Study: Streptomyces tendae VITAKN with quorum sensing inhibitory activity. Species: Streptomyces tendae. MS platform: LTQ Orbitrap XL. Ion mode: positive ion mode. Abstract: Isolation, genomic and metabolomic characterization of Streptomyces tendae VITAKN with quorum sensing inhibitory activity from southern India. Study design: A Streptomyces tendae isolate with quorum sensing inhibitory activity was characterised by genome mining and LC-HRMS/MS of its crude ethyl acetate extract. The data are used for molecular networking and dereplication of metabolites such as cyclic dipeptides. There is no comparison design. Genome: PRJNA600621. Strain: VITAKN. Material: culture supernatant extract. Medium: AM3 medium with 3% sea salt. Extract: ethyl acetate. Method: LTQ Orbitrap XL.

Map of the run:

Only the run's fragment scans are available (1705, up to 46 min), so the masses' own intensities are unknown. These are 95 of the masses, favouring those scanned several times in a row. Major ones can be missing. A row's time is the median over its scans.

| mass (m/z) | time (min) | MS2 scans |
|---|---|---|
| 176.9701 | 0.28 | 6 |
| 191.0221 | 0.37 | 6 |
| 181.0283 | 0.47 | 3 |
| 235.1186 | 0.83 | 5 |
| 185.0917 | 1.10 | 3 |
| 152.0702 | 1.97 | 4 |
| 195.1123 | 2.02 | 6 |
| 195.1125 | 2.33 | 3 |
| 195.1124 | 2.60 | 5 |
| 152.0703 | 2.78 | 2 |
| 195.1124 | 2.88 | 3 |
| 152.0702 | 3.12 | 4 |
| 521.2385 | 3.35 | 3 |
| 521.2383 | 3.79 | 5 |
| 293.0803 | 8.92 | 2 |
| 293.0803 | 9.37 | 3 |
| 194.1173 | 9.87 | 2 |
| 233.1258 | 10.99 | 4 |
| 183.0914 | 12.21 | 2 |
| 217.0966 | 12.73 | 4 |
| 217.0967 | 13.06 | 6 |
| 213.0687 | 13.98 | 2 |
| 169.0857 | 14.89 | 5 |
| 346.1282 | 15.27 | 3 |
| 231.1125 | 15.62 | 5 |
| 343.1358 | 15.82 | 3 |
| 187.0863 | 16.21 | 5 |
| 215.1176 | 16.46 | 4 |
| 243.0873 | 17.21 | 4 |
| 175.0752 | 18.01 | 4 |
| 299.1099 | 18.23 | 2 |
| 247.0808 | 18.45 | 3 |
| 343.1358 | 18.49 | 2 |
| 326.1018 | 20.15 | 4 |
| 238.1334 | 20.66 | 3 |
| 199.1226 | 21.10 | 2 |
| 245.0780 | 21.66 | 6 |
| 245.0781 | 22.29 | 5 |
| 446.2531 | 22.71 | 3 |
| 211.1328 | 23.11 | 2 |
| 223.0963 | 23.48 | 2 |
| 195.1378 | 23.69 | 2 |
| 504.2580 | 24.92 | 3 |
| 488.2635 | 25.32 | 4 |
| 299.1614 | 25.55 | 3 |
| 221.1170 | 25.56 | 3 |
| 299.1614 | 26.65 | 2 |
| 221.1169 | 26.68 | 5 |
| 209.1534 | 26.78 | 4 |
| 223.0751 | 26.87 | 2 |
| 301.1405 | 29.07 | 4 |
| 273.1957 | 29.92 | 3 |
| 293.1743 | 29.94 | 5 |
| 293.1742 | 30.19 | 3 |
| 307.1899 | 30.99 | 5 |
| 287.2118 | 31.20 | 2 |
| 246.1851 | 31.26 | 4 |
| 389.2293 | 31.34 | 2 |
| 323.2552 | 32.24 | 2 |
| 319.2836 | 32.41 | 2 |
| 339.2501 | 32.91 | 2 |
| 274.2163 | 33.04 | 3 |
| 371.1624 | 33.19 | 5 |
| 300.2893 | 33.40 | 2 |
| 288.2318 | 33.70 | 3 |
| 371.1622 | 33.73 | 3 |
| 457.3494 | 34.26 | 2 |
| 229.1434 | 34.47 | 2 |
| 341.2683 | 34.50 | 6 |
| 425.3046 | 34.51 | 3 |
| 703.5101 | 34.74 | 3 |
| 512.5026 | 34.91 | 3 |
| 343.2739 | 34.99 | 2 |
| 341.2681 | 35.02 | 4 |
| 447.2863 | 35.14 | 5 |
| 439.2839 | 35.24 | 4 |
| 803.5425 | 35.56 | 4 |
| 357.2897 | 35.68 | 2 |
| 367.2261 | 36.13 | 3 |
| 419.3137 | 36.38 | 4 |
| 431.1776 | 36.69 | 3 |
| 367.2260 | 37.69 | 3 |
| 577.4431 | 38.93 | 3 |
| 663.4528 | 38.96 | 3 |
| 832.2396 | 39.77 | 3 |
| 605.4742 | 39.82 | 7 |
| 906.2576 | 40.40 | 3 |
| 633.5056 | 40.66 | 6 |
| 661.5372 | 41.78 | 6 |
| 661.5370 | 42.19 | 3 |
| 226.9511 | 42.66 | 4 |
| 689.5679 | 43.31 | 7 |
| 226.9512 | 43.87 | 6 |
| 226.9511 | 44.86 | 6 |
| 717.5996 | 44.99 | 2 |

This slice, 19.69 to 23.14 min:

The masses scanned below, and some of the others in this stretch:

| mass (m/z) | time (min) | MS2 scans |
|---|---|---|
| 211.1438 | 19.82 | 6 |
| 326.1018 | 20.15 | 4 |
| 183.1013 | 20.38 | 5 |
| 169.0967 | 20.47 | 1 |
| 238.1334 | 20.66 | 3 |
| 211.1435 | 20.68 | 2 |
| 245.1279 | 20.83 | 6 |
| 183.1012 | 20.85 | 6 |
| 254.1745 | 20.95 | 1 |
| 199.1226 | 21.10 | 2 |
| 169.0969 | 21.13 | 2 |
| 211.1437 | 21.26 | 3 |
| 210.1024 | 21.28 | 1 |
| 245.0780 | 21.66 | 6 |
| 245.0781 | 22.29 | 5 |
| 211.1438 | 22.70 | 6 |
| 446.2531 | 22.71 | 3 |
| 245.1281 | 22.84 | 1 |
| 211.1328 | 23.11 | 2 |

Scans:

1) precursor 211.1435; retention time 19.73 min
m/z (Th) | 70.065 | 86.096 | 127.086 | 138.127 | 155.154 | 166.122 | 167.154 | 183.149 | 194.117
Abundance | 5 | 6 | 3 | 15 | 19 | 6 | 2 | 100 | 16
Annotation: Ion C11H19N2O2+, likely [M+H]+ of C11H18N2O2; structure open. (p = 0.86). Class: Carboxylic acids and derivatives.
Assigned peaks: 70.065 = C4H8N+ (loss of C7H11NO2); 86.096 = C5H12N+ (loss of C6H7NO2); 138.127 = C9H16N+ (loss of C2H3NO2); 155.154 = C9H19N2+ (loss of C2O2); 166.122 = C10H16NO+ (loss of CH3NO); 183.149 = C10H19N2O+ (loss of CO); 194.117 = C11H16NO2+ (loss of NH3)

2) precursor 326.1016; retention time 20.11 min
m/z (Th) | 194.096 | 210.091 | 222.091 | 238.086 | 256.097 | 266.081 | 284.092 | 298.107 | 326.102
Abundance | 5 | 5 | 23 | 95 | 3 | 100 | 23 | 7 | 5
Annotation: Best ion formula, uncertain: C18H16NO5+. (p = 0.81).
Assigned peaks: 194.096 = C14H12N+ (loss of C4H4O5); 210.091 = C14H12NO+ (loss of C4H4O4); 222.091 = C15H12NO+ (loss of C3H4O4); 238.086 = C15H12NO2+ (loss of C3H4O3); 266.081 = C16H12NO3+ (loss of C2H4O2); 284.092 = C16H14NO4+ (loss of C2H2O); 298.107 = C17H16NO4+ (loss of CO); 326.102 = C18H16NO5+ precursor

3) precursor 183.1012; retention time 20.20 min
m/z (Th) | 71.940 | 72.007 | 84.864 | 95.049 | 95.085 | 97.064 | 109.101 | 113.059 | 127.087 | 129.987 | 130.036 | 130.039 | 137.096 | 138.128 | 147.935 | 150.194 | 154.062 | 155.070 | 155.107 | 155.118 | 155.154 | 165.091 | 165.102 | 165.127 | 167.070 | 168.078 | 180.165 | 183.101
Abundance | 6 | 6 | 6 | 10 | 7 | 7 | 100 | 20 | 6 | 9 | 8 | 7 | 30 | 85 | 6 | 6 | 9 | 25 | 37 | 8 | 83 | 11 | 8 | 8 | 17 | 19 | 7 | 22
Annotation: Composition C10H15O3+; not identified further. (p = 1.00).
Assigned peaks: 95.049 = C6H7O+ (loss of C4H8O2); 95.085 = C7H11+ (loss of C3H4O3); 97.064 = C6H9O+ (loss of C4H6O2); 109.101 = C8H13+ (loss of C2H2O3); 113.059 = C6H9O2+ (loss of C4H6O); 137.096 = C9H13O+ (loss of CH2O2); 155.070 = C8H11O3+ (loss of C2H4); 155.107 = C9H15O2+ (loss of CO); 165.091 = C10H13O2+ (loss of H2O); 167.070 = C9H11O3+ (loss of CH4); 168.078 = C9H12O3+•; 183.101 = C10H15O3+ precursor
Ranked candidates for C10H14O3 [M+H]+: Camphoric anhydride, CC12CCC(C(=O)OC1=O)C2(C)C, p=8%; 3a,7a-dimethyl-4,5,6,7-tetrahydro-2-benzofuran-1,3-dione, CC12CCCCC1(C)C(=O)OC2=O, p=3%; none of these, p=89%

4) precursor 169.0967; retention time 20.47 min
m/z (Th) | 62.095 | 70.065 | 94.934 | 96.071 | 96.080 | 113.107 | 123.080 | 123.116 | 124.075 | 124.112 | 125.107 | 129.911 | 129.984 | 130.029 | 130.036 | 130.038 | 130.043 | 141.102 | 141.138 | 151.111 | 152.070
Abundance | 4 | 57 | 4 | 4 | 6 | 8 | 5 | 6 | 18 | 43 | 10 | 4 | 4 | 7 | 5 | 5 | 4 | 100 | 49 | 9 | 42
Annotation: Ion C8H13N2O2+, likely [M+H]+ of C8H12N2O2; structure open. (p = 0.74). Class: Carboxylic acids and derivatives.
Assigned peaks: 70.065 = C4H8N+ (loss of C4H5NO2); 96.080 = C6H10N+ (loss of C2H3NO2); 113.107 = C6H13N2+ (loss of C2O2); 124.075 = C7H10NO+ (loss of CH3NO); 125.107 = C7H13N2+ (loss of CO2); 141.102 = C7H13N2O+ (loss of CO); 152.070 = C8H10NO2+ (loss of NH3)
Ranked candidates for C8H12N2O2 [M+H]+: Cyclo(-Ala-Pro), CC1N=C(O)C2CCCN2C1=O, p=32%; none of these, p=68%

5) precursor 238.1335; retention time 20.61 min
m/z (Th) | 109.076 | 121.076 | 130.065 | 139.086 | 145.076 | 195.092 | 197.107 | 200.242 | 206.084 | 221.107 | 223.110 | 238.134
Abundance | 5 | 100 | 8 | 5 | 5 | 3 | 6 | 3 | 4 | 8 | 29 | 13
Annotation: Ion C15H16N3+, likely [M+H]+ of C15H15N3; structure open. (p = 0.95). Class: Indoles and derivatives.
Assigned peaks: 109.076 = C6H9N2+ (loss of C9H7N); 121.076 = C7H9N2+ (loss of C8H7N); 130.065 = C9H8N+ (loss of C6H8N2); 145.076 = C9H9N2+ (loss of C6H7N); 197.107 = C13H13N2+ (loss of C2H3N); 221.107 = C15H13N2+ (loss of NH3); 223.110 = C14H13N3+•; 238.134 = C15H16N3+ precursor
Ranked candidates for C15H15N3 [M+H]+: Cc1cnc(Cc2c[nH]c3ccccc23)c(C)n1 (in silico), p=8%; Cc1cnc(C)c(Cc2c[nH]c3ccccc23)n1 (in silico), p=7%; none of these, p=85%

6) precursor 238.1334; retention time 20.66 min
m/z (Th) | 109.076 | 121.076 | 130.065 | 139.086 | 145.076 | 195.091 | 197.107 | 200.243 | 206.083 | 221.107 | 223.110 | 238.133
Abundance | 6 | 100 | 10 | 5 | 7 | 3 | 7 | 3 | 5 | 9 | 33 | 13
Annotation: Ion C15H16N3+, likely [M+H]+ of C15H15N3; structure open. (p = 0.96). Class: Indoles and derivatives.
Assigned peaks: 109.076 = C6H9N2+ (loss of C9H7N); 121.076 = C7H9N2+ (loss of C8H7N); 130.065 = C9H8N+ (loss of C6H8N2); 145.076 = C9H9N2+ (loss of C6H7N); 197.107 = C13H13N2+ (loss of C2H3N); 221.107 = C15H13N2+ (loss of NH3); 223.110 = C14H13N3+•; 238.133 = C15H16N3+ precursor
Ranked candidates for C15H15N3 [M+H]+: Cc1cnc(Cc2c[nH]c3ccccc23)c(C)n1 (in silico), p=8%; Cc1cnc(C)c(Cc2c[nH]c3ccccc23)n1 (in silico), p=7%; none of these, p=85%

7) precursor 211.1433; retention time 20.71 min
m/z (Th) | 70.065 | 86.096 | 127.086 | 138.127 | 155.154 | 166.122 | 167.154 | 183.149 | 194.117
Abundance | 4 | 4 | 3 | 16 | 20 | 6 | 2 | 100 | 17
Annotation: Ion C11H19N2O2+, likely [M+H]+ of C11H18N2O2; structure open. (p = 0.86). Class: Carboxylic acids and derivatives.
Assigned peaks: 70.065 = C4H8N+ (loss of C7H11NO2); 138.127 = C9H16N+ (loss of C2H3NO2); 155.154 = C9H19N2+ (loss of C2O2); 166.122 = C10H16NO+ (loss of CH3NO); 183.149 = C10H19N2O+ (loss of CO); 194.117 = C11H16NO2+ (loss of NH3)

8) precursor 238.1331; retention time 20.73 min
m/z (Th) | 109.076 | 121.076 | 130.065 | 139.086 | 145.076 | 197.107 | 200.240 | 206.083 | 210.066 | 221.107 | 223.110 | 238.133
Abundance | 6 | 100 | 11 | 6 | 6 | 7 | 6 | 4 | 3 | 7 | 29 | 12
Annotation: Ion C15H16N3+, likely [M+H]+ of C15H15N3; structure open. (p = 0.94). Class: Indoles and derivatives.
Assigned peaks: 109.076 = C6H9N2+ (loss of C9H7N); 121.076 = C7H9N2+ (loss of C8H7N); 130.065 = C9H8N+ (loss of C6H8N2); 145.076 = C9H9N2+ (loss of C6H7N); 197.107 = C13H13N2+ (loss of C2H3N); 221.107 = C15H13N2+ (loss of NH3); 223.110 = C14H13N3+•; 238.133 = C15H16N3+ precursor
Ranked candidates for C15H15N3 [M+H]+: Cc1cnc(Cc2c[nH]c3ccccc23)c(C)n1 (in silico), p=8%; Cc1cnc(C)c(Cc2c[nH]c3ccccc23)n1 (in silico), p=7%; none of these, p=85%

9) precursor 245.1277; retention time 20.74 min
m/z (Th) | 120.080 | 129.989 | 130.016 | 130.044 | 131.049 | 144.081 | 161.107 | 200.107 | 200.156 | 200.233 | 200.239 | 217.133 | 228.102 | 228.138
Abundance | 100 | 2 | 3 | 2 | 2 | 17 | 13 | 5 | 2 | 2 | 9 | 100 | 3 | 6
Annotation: Tentatively cyclo(L-Phe-D-Pro), O=C1NC(Cc2ccccc2)C(=O)N2CCCC12 or a related isomer (C14H16N2O2, [M+H]+). (p = 0.64). Class: Carboxylic acids and derivatives.
Assigned peaks: 120.080 = C8H10N+ (loss of C6H7NO2); 144.081 = C10H10N+ (loss of C4H7NO2); 161.107 = C10H13N2+ (loss of C4H4O2); 200.107 = C13H14NO+ (loss of CH3NO); 217.133 = C13H17N2O+ (loss of CO)
Ranked candidates for C14H16N2O2 [M+H]+: cyclo(L-Phe-D-Pro), O=C1NC(Cc2ccccc2)C(=O)N2CCCC12, p=46%; none of these, p=54%

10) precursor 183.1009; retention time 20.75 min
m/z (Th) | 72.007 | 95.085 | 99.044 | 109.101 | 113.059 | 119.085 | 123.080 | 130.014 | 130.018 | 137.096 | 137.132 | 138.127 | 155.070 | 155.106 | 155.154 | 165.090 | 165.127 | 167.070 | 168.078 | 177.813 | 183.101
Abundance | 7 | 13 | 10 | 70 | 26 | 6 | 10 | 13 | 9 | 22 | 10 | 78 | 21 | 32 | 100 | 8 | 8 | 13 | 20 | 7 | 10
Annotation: Composition C10H15O3+; not identified further. (p = 1.00).
Assigned peaks: 95.085 = C7H11+ (loss of C3H4O3); 99.044 = C5H7O2+ (loss of C5H8O); 109.101 = C8H13+ (loss of C2H2O3); 113.059 = C6H9O2+ (loss of C4H6O); 119.085 = C9H11+ (loss of CH2O2 + H2O); 123.080 = C8H11O+ (loss of C2H4O2); 137.096 = C9H13O+ (loss of CH2O2); 155.070 = C8H11O3+ (loss of C2H4); 155.106 = C9H15O2+ (loss of CO); 165.090 = C10H13O2+ (loss of H2O); 167.070 = C9H11O3+ (loss of CH4); 168.078 = C9H12O3+•; 183.101 = C10H15O3+ precursor
Ranked candidates for C10H14O3 [M+H]+: Camphoric anhydride, CC12CCC(C(=O)OC1=O)C2(C)C, p=8%; 3a,7a-dimethyl-4,5,6,7-tetrahydro-2-benzofuran-1,3-dione, CC12CCCCC1(C)C(=O)OC2=O, p=3%; none of these, p=89%

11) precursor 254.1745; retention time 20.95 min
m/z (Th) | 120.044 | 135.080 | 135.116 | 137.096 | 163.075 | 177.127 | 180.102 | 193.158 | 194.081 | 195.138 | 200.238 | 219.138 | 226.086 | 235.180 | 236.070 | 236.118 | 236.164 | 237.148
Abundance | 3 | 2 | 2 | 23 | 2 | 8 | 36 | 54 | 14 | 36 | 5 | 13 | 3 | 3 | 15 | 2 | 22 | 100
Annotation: Composition C14H24NO3+; not identified further. (p = 0.99).
Assigned peaks: 137.096 = C9H13O+ (loss of C5H11NO2); 177.127 = C12H17O+ (loss of C2H7NO2); 180.102 = C10H14NO2+ (loss of C4H10O); 193.158 = C13H21O+ (loss of CH3NO2); 195.138 = C12H19O2+ (loss of C2H5NO); 219.138 = C14H19O2+ (loss of H2O + NH3); 236.164 = C14H22NO2+ (loss of H2O); 237.148 = C14H21O3+ (loss of NH3)
Ranked candidates for C14H23NO3 [M+H]+: 2-(2,4-ditert-butyl-5-oxofuran-2-yl)acetamide, CC(C)(C)C1=CC(CC(N)=O)(C(C)(C)C)OC1=O, p=6%; CC(C)C1C(=O)NC(=O)CC12CCOC(C)(C)C2, p=4%; CCCC1C(=O)NC(=O)CC12CCOC(C)(C)C2, p=3%; none of these, p=87%

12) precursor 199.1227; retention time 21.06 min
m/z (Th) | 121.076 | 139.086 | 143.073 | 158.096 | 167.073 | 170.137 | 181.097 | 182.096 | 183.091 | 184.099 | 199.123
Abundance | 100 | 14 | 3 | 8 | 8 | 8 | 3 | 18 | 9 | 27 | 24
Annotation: Ion C13H15N2+, likely [M+H]+ of C13H14N2; structure open. (p = 0.97).
Assigned peaks: 121.076 = C7H9N2+ (loss of C6H6); 158.096 = C11H12N+ (loss of C2H3N); 182.096 = C13H12N+ (loss of NH3); 183.091 = C12H11N2+ (loss of CH4); 184.099 = C12H12N2+•; 199.123 = C13H15N2+ precursor

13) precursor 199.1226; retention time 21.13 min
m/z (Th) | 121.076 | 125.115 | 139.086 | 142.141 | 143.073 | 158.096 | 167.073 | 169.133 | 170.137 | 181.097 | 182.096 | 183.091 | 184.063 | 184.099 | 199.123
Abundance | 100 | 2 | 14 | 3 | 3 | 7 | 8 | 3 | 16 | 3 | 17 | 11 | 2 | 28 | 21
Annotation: Ion C13H15N2+, likely [M+H]+ of C13H14N2; structure open. (p = 0.97).
Assigned peaks: 121.076 = C7H9N2+ (loss of C6H6); 158.096 = C11H12N+ (loss of C2H3N); 182.096 = C13H12N+ (loss of NH3); 183.091 = C12H11N2+ (loss of CH4); 184.099 = C12H12N2+•; 199.123 = C13H15N2+ precursor

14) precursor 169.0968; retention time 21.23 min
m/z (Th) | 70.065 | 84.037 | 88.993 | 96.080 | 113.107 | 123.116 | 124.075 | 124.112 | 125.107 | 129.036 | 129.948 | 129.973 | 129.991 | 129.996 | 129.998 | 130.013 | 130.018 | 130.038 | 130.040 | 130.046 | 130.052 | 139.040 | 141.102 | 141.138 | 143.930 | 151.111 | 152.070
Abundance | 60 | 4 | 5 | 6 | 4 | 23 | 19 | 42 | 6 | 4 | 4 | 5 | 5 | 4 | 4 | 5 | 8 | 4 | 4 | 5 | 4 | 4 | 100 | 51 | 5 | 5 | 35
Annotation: Ion C8H13N2O2+, likely [M+H]+ of C8H12N2O2; structure open. (p = 0.72). Class: Carboxylic acids and derivatives.
Assigned peaks: 70.065 = C4H8N+ (loss of C4H5NO2); 96.080 = C6H10N+ (loss of C2H3NO2); 113.107 = C6H13N2+ (loss of C2O2); 124.075 = C7H10NO+ (loss of CH3NO); 125.107 = C7H13N2+ (loss of CO2); 141.102 = C7H13N2O+ (loss of CO); 152.070 = C8H10NO2+ (loss of NH3)
Ranked candidates for C8H12N2O2 [M+H]+: Cyclo(-Ala-Pro), CC1N=C(O)C2CCCN2C1=O, p=31%; none of these, p=69%

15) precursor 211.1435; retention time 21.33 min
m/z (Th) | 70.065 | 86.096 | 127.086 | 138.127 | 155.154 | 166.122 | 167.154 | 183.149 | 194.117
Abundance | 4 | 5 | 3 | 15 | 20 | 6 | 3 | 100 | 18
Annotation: Ion C11H19N2O2+, likely [M+H]+ of C11H18N2O2; structure open. (p = 0.86). Class: Carboxylic acids and derivatives.
Assigned peaks: 70.065 = C4H8N+ (loss of C7H11NO2); 86.096 = C5H12N+ (loss of C6H7NO2); 138.127 = C9H16N+ (loss of C2H3NO2); 155.154 = C9H19N2+ (loss of C2O2); 166.122 = C10H16NO+ (loss of CH3NO); 183.149 = C10H19N2O+ (loss of CO); 194.117 = C11H16NO2+ (loss of NH3)

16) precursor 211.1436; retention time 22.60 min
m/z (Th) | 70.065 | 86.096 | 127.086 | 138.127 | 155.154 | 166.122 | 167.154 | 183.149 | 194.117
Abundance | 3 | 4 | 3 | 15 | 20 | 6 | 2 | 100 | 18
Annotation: Ion C11H19N2O2+, likely [M+H]+ of C11H18N2O2; structure open. (p = 0.86). Class: Carboxylic acids and derivatives.
Assigned peaks: 86.096 = C5H12N+ (loss of C6H7NO2); 138.127 = C9H16N+ (loss of C2H3NO2); 155.154 = C9H19N2+ (loss of C2O2); 166.122 = C10H16NO+ (loss of CH3NO); 183.149 = C10H19N2O+ (loss of CO); 194.117 = C11H16NO2+ (loss of NH3)

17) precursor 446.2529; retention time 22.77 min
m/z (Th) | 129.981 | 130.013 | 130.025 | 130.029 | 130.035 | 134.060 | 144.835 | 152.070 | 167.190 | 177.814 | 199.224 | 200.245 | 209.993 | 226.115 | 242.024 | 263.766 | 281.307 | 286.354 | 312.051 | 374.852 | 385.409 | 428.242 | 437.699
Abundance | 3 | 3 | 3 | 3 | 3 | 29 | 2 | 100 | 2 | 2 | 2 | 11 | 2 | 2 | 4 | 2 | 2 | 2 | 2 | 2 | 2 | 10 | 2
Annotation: Best ion formula, uncertain: C25H36NO6+. (p = 0.57).
Assigned peaks: 134.060 = C8H8NO+; 152.070 = C8H10NO2+; 428.242 = C25H34NO5+ (loss of H2O)

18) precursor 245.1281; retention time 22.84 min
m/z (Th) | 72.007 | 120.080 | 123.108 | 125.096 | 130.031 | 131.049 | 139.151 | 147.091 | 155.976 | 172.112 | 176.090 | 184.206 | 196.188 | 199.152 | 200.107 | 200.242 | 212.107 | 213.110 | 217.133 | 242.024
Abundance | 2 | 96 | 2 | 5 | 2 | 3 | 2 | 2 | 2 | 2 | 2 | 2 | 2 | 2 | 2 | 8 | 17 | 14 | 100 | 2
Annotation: Tentatively cyclo(L-Phe-D-Pro), O=C1NC(Cc2ccccc2)C(=O)N2CCCC12 or a related isomer (C14H16N2O2, [M+H]+). (p = 0.63). Class: Carboxylic acids and derivatives.
Assigned peaks: 120.080 = C8H10N+ (loss of C6H7NO2); 125.096 = C8H13O+ (loss of C6H4N2O); 217.133 = C13H17N2O+ (loss of CO)
Ranked candidates for C14H16N2O2 [M+H]+: cyclo(L-Phe-D-Pro), O=C1NC(Cc2ccccc2)C(=O)N2CCCC12, p=46%; none of these, p=54%

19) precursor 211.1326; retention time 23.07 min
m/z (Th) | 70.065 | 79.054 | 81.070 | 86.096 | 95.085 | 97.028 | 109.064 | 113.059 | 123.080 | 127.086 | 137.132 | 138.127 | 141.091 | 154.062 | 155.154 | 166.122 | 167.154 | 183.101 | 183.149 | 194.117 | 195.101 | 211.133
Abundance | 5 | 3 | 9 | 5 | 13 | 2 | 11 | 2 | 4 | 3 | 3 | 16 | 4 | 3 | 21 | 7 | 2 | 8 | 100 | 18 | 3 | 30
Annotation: Ion C12H19O3+, likely [M+H]+ of C12H18O3; structure open. Much of the strong signal is not assigned to this ion.

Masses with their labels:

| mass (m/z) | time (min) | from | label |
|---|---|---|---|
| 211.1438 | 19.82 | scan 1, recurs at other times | probably C11H18N2O2 [M+H]+ (perhaps background, or a peak's tail) |
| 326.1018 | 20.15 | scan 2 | tentatively C18H16NO5+ |
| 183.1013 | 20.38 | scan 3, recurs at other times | C10H15O3+ (perhaps background, or a peak's tail) |
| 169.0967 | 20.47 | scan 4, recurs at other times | probably C8H12N2O2 [M+H]+ (perhaps background, or a peak's tail) |
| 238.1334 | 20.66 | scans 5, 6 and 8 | probably C15H15N3 [M+H]+ |
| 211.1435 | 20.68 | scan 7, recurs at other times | probably C11H18N2O2 [M+H]+ (perhaps background, or a peak's tail) |
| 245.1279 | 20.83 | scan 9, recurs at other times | tentatively cyclo(L-Phe-D-Pro) or an isomer, C14H16N2O2 [M+H]+ (perhaps background, or a peak's tail) |
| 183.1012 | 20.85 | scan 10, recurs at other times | C10H15O3+ (perhaps background, or a peak's tail) |
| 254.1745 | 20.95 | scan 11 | C14H24NO3+ |
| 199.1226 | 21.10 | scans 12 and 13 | probably C13H14N2 [M+H]+ |
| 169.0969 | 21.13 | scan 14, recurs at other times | probably C8H12N2O2 [M+H]+ (perhaps background, or a peak's tail) |
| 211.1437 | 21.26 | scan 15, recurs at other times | probably C11H18N2O2 [M+H]+ (perhaps background, or a peak's tail) |
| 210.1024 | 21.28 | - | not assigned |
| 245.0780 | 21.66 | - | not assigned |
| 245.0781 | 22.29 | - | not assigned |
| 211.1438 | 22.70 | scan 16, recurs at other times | probably C11H18N2O2 [M+H]+ (perhaps background, or a peak's tail) |
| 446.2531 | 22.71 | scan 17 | tentatively C25H36NO6+ |
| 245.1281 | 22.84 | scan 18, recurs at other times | tentatively cyclo(L-Phe-D-Pro) or an isomer, C14H16N2O2 [M+H]+ (perhaps background, or a peak's tail) |
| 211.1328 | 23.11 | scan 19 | probably C12H18O3 [M+H]+ (the spectrum may be mixed) |